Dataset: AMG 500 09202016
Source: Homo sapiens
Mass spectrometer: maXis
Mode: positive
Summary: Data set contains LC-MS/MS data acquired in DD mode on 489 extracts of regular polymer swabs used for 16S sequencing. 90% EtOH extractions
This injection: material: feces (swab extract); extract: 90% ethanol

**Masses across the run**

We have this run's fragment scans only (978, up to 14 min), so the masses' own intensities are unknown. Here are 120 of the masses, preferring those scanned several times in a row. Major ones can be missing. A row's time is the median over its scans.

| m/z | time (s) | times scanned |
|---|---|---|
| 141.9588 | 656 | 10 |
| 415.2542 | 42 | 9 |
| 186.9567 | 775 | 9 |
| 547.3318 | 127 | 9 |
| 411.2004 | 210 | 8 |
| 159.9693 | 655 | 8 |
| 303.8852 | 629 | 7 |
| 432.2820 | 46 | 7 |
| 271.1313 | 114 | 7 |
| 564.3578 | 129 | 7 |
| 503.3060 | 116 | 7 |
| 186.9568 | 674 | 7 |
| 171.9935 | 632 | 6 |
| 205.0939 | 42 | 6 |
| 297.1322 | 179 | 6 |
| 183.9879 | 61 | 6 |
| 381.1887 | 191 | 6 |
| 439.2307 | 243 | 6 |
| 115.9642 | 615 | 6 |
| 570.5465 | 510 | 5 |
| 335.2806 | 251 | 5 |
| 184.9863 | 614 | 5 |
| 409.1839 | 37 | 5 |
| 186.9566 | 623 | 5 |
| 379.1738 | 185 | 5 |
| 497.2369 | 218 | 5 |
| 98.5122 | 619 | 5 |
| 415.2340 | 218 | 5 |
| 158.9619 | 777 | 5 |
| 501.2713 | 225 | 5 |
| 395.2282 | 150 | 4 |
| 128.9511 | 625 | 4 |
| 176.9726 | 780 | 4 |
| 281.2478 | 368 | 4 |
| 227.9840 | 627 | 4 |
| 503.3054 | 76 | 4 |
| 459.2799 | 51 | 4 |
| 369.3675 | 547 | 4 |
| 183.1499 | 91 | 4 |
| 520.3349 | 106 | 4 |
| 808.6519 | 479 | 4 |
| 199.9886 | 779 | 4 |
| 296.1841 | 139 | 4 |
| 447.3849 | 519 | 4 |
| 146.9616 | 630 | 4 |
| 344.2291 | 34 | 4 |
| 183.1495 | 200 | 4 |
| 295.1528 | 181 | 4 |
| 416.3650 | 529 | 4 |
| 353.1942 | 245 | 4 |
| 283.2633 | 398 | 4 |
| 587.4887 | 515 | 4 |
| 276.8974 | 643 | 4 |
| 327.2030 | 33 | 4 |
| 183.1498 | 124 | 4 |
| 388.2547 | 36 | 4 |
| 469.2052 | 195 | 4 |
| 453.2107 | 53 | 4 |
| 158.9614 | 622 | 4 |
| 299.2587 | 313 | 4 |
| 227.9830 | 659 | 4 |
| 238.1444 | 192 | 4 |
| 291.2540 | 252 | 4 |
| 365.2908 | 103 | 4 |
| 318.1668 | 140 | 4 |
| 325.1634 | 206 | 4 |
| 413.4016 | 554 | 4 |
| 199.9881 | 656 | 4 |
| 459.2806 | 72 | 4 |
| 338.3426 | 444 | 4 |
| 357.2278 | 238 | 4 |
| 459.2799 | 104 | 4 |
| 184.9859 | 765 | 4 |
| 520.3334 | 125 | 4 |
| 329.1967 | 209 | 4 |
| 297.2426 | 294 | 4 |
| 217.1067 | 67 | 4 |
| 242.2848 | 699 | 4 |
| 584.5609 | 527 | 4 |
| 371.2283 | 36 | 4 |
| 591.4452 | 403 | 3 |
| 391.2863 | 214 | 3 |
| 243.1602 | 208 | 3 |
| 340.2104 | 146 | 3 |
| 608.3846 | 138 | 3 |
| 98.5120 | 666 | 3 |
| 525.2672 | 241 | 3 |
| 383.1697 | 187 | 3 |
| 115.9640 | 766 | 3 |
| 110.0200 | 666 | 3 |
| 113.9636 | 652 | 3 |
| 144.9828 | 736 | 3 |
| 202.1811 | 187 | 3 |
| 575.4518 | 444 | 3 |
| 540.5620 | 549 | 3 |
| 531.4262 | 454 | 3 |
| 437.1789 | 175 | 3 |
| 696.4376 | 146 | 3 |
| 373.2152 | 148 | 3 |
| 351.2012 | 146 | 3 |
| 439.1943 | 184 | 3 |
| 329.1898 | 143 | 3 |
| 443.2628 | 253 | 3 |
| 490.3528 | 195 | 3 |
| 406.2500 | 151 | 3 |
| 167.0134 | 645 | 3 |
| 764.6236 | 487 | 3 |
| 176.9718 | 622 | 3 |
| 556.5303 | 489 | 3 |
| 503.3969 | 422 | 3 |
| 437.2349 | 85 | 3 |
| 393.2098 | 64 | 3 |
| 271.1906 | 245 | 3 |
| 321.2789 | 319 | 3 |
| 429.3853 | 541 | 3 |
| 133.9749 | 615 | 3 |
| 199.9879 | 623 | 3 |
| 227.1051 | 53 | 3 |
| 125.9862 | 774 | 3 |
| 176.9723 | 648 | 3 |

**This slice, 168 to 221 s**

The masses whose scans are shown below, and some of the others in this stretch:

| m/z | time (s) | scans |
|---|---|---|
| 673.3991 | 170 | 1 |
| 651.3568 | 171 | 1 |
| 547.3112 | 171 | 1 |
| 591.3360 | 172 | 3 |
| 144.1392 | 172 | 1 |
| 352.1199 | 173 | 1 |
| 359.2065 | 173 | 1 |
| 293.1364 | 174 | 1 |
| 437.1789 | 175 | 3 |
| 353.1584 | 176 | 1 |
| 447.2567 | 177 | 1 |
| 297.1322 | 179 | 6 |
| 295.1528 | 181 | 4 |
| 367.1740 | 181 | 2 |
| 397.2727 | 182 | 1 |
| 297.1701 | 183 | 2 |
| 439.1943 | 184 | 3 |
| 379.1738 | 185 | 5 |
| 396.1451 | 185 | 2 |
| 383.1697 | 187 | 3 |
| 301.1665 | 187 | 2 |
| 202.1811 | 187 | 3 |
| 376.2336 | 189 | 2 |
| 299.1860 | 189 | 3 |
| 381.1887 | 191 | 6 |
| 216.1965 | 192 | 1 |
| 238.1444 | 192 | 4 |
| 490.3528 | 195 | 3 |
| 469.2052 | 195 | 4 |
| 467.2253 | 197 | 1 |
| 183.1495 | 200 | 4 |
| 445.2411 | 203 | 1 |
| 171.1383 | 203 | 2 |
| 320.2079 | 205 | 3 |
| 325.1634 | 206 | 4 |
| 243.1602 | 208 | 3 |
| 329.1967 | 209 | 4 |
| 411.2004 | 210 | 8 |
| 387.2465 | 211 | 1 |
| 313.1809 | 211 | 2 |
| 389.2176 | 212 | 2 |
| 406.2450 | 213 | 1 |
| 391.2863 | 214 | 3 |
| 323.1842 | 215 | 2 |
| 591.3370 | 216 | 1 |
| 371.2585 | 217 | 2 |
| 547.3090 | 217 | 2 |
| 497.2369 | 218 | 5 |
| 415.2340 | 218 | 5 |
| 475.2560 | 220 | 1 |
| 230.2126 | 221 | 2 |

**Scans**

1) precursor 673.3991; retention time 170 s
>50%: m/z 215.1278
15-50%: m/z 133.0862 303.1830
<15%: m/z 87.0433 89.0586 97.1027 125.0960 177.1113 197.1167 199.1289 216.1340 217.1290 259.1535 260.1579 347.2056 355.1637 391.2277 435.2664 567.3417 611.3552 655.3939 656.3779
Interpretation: C31H61O15+; most likely C31H60O15 as [M+H]+. No structure assigned. This scan alone may not settle the call.
Peak assignments: 87.0433 C4H7O2+; 125.0960 C8H13O+; 133.0862 C6H13O3+; 177.1113 C8H17O4+; 197.1167 C11H17O3+; 215.1278 C11H19O4+; 259.1535 C13H23O5+; 347.2056 C17H31O7+
Structure candidates for C31H60O15 [M+H]+, most likely first: O=C(O)CCCCCCCC(=O)OCCOCCOCCOCCOCCOCCOCCOCCOCCOCCOCCO (in silico), p=0.13; not listed, p=0.87

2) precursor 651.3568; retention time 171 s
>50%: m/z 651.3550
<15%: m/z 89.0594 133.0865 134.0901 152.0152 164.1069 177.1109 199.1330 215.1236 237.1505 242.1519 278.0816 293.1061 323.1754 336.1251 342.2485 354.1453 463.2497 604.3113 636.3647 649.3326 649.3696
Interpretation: Small ions: 133.0865 C6H13O3+, 89.0594 C4H9O2+. Formula: undetermined. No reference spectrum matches.

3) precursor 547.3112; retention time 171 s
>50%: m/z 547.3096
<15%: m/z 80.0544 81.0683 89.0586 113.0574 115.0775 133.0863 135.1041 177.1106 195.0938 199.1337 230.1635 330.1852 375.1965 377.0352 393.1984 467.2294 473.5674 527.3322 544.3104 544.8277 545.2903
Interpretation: Small ions: 133.0863 C6H13O3+. Formula: undetermined. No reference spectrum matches.

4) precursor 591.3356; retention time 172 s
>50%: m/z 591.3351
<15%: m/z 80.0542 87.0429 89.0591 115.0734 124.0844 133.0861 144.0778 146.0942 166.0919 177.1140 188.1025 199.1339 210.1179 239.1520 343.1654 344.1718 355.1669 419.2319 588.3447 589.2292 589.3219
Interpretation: Small ions: 133.0861 C6H13O3+, 89.0591 C4H9O2+. Formula: undetermined. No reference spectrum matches.

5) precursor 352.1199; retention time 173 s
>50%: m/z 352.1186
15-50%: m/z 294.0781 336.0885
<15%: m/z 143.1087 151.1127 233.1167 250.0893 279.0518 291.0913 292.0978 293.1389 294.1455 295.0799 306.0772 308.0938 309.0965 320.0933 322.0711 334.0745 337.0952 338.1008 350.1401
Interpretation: C20H18NO5+; most likely C20H17NO5 as [M+H]+. No structure assigned.

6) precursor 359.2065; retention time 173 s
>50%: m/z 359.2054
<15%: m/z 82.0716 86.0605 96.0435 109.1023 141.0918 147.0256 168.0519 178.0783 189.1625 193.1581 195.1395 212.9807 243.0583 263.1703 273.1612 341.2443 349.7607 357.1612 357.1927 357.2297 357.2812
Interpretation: Small ions: 141.0918 C8H13O2+, 86.0605 C4H8NO+. Formula: undetermined. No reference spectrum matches.

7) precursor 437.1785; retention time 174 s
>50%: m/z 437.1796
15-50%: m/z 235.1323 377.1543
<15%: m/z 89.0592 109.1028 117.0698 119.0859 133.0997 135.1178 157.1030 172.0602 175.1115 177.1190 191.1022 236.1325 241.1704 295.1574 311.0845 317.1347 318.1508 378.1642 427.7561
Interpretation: Best ion formula, uncertain: C20H30NaO9+. This scan alone may not settle the call.

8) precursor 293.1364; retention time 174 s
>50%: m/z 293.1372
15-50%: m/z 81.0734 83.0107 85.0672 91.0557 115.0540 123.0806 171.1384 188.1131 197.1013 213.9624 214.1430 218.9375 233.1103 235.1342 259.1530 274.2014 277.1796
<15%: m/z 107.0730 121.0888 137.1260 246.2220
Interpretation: Ion formula C14H22NaO5+; adduct and structure open. This scan alone may not settle the call.

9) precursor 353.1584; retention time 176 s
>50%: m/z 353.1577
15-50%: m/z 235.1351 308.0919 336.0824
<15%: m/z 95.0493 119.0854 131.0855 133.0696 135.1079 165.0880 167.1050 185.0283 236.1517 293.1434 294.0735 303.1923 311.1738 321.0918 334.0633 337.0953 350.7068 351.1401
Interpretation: Best ion formula, uncertain: C16H26NaO7+. This scan alone may not settle the call.

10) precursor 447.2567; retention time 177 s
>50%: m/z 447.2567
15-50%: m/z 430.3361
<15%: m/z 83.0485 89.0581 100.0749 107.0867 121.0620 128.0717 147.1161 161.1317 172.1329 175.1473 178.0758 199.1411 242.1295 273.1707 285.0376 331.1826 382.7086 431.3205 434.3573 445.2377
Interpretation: Best ion formula, uncertain: C20H40NaO9+. Another ion of the same compound would help confirm this.

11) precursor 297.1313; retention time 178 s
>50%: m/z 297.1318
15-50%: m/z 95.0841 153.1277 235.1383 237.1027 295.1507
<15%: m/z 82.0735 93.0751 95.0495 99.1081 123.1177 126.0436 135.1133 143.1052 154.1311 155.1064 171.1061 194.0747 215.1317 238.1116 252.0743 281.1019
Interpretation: Best ion formula, uncertain: C13H22NaO6+. This scan alone may not settle the call.

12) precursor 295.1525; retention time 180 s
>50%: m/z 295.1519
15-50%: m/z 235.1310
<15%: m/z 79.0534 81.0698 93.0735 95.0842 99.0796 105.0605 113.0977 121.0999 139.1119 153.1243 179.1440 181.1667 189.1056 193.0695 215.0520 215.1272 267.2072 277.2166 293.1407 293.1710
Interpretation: Best ion formula, uncertain: C14H24NaO5+.

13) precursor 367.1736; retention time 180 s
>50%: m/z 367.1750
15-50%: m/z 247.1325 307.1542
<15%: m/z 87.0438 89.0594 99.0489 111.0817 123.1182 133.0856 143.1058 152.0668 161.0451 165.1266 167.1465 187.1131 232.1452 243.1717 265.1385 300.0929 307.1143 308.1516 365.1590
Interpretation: Small ions: 89.0594 C4H9O2+, 87.0438 C4H7O2+. Tentative formulas, best first: C17H28NaO7+, score 0.14. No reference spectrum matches.

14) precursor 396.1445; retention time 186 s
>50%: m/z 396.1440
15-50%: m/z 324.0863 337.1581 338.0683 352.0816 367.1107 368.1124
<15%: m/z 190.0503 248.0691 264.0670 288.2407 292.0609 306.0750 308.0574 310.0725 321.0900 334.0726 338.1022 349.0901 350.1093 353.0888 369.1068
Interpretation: Precursor loses C2H4 to 368.1124. Formula: undetermined. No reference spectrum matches.

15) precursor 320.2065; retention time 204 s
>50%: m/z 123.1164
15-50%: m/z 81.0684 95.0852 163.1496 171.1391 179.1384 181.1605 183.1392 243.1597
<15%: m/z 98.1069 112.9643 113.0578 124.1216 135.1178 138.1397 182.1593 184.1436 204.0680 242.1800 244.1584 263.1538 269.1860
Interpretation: Best ion formula, uncertain: C15H30NO6+. This scan alone may not settle the call.

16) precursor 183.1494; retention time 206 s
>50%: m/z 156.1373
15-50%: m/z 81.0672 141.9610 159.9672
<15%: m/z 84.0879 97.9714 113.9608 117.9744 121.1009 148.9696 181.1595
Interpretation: Precursor loses HCN to 156.1373. Small ions: 121.1009 C9H13+. Tentative formulas, best first: C10H19N2O+, score 0.16. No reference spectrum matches.

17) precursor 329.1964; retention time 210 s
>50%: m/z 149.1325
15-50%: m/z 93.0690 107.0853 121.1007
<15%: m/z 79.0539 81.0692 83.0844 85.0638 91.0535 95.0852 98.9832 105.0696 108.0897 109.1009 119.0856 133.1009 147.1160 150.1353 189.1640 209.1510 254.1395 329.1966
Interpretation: C17H29O6+; most likely C17H28O6 as [M+H]+. No structure assigned. Likely class: Carboxylic acids and derivatives.
Peak assignments: 79.0539 C6H7+; 81.0692 C6H9+; 85.0638 C5H9O+; 93.0690 C7H9+; 95.0852 C7H11+; 105.0696 C8H9+; 107.0853 C8H11+; 119.0856 C9H11+; 121.1007 C9H13+; 133.1009 C10H13+; 147.1160 C11H15+; 149.1325 C11H17+; 189.1640 C14H21+; 329.1966 precursor

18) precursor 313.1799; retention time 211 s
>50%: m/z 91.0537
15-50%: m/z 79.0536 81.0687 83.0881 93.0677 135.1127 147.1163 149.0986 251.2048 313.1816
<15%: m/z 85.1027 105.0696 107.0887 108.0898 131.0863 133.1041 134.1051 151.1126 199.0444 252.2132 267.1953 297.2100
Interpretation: Best ion formula, uncertain: C20H25O3+.

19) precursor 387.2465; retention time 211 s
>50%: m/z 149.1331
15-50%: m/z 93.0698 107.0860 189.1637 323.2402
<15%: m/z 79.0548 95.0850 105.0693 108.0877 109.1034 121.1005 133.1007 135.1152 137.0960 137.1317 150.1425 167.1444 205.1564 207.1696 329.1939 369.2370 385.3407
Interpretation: Small ions: 149.1331 C11H17+, 137.1317 C10H17+, 133.1007 C10H13+, 121.1005 C9H13+, 107.0860 C8H11+, 105.0693 C8H9+, 95.0850 C7H11+, 93.0698 C7H9+, 79.0548 C6H7+. Tentative formulas, best first: C23H35N2OS+, score 0.12. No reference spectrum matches.

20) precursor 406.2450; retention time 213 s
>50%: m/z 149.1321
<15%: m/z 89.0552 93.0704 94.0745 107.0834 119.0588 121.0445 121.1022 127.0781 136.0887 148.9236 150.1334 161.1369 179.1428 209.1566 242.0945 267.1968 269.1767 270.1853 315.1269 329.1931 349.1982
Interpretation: C19H36NO8+; most likely C19H32O8 as [M+NH4]+. No structure assigned.
Peak assignments: 93.0704 C7H9+; 149.1321 C11H17+; 179.1428 C12H19O+; 269.1767 C18H23NO+•; 270.1853 C18H24NO+

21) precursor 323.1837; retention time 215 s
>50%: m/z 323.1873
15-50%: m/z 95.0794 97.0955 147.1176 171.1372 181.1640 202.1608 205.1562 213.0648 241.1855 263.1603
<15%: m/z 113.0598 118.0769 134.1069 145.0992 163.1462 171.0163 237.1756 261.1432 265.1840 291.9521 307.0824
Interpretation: Precursor loses C2H4O2 to 263.1603. Small ions: 147.1176 C11H15+, 113.0598 C6H9O2+. Formula: undetermined. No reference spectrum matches.

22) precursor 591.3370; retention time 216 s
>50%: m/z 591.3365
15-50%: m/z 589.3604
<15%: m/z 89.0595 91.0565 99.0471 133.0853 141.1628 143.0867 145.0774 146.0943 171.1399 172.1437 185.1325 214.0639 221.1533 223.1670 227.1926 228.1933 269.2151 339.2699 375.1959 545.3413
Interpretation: Small ions: 141.1628 C10H21+, 89.0595 C4H9O2+. Formula: undetermined. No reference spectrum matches.

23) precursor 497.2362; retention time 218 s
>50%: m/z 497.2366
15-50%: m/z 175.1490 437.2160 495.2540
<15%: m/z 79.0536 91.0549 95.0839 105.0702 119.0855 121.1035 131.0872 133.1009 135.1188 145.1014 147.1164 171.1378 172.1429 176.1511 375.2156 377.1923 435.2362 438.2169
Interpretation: Best ion formula, uncertain: C23H38NaO10+.
Peak assignments: 79.0536 C6H7+; 91.0549 C7H7+; 105.0702 C8H9+; 119.0855 C9H11+; 133.1009 C10H13+; 145.1014 C11H13+; 147.1164 C11H15+; 171.1378 C10H19O2+; 377.1923 C19H30NaO6+; 435.2362 C22H36NaO7+; 497.2366 precursor

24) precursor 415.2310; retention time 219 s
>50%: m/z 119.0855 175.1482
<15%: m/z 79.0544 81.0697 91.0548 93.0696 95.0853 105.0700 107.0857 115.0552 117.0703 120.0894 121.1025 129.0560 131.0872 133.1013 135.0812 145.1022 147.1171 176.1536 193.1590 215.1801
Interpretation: C21H35O8+; most likely C21H34O8 as [M+H]+. No structure assigned.
Peak assignments: 95.0853 C7H11+; 105.0700 C8H9+; 107.0857 C8H11+; 119.0855 C9H11+; 133.1013 C10H13+; 135.0812 C9H11O+; 147.1171 C11H15+; 175.1482 C13H19+
Structure candidates for C21H34O8 [M+H]+, most likely first: CC(=O)OC(C)C=CC1=C(C)CC(OC2OC(CO)C(O)C(O)C2O)CC1(C)C (in silico), p=0.11; not listed, p=0.89

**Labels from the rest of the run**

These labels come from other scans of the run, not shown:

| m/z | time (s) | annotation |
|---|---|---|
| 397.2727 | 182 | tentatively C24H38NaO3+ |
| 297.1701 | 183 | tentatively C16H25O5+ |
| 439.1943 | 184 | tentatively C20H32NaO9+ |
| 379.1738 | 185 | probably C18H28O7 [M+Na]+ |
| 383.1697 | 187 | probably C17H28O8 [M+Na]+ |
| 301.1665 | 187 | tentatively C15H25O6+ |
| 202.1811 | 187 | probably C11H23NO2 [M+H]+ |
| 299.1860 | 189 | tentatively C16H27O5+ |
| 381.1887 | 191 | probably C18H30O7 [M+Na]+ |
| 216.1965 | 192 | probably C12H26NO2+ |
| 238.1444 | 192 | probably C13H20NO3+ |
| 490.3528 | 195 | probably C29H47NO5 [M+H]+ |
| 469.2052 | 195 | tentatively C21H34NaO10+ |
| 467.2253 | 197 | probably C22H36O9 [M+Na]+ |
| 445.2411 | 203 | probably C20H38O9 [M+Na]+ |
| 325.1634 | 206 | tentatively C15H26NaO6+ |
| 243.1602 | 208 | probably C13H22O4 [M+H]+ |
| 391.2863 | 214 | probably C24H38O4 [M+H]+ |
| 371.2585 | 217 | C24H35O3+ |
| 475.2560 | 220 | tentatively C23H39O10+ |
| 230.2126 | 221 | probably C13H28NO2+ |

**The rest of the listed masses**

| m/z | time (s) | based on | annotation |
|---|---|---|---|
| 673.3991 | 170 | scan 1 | probably C31H60O15 [M+H]+ |
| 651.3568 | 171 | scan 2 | unassigned |
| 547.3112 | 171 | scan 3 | unassigned |
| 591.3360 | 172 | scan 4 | unassigned |
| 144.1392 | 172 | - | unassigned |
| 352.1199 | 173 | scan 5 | probably C20H17NO5 [M+H]+ |
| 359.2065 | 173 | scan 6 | unassigned |
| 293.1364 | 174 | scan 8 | probably C14H22NaO5+ |
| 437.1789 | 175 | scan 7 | tentatively C20H30NaO9+ |
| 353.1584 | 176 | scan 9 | tentatively C16H26NaO7+ |
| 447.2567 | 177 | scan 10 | tentatively C20H40NaO9+ |
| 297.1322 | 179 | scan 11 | tentatively C13H22NaO6+ |
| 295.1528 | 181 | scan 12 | tentatively C14H24NaO5+ |
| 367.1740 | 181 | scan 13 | unassigned |
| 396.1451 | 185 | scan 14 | unassigned |
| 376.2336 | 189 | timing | probably [M+NH4]+ of the molecule that gives 381.1887 (C18H30O7) |
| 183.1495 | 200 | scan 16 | unassigned |
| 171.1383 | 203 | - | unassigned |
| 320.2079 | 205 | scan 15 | tentatively C15H30NO6+ |
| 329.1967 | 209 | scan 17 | probably C17H28O6 [M+H]+ |
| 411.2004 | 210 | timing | probably [M+Na]+ of the molecule that gives 406.2450 (C19H32O8) |
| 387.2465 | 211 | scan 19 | unassigned |
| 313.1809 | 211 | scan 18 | tentatively C20H25O3+ |
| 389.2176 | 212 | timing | probably [M+H]+ of the molecule that gives 406.2450 (C19H32O8) |
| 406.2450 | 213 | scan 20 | probably C19H32O8 [M+NH4]+ |
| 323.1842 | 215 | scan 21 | unassigned |
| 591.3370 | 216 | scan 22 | unassigned |
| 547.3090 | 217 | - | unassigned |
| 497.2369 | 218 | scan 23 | tentatively C23H38NaO10+ |
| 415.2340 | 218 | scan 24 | probably C21H34O8 [M+H]+ |

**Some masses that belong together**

- At 191 s, 2 masses probably come from one molecule, C18H30O7: 381.1887 [M+Na]+ and 376.2336 [M+NH4]+.
- At 213 s, 3 masses probably come from one molecule, C19H32O8: 406.2450 [M+NH4]+, 389.2176 [M+H]+ and 411.2004 [M+Na]+.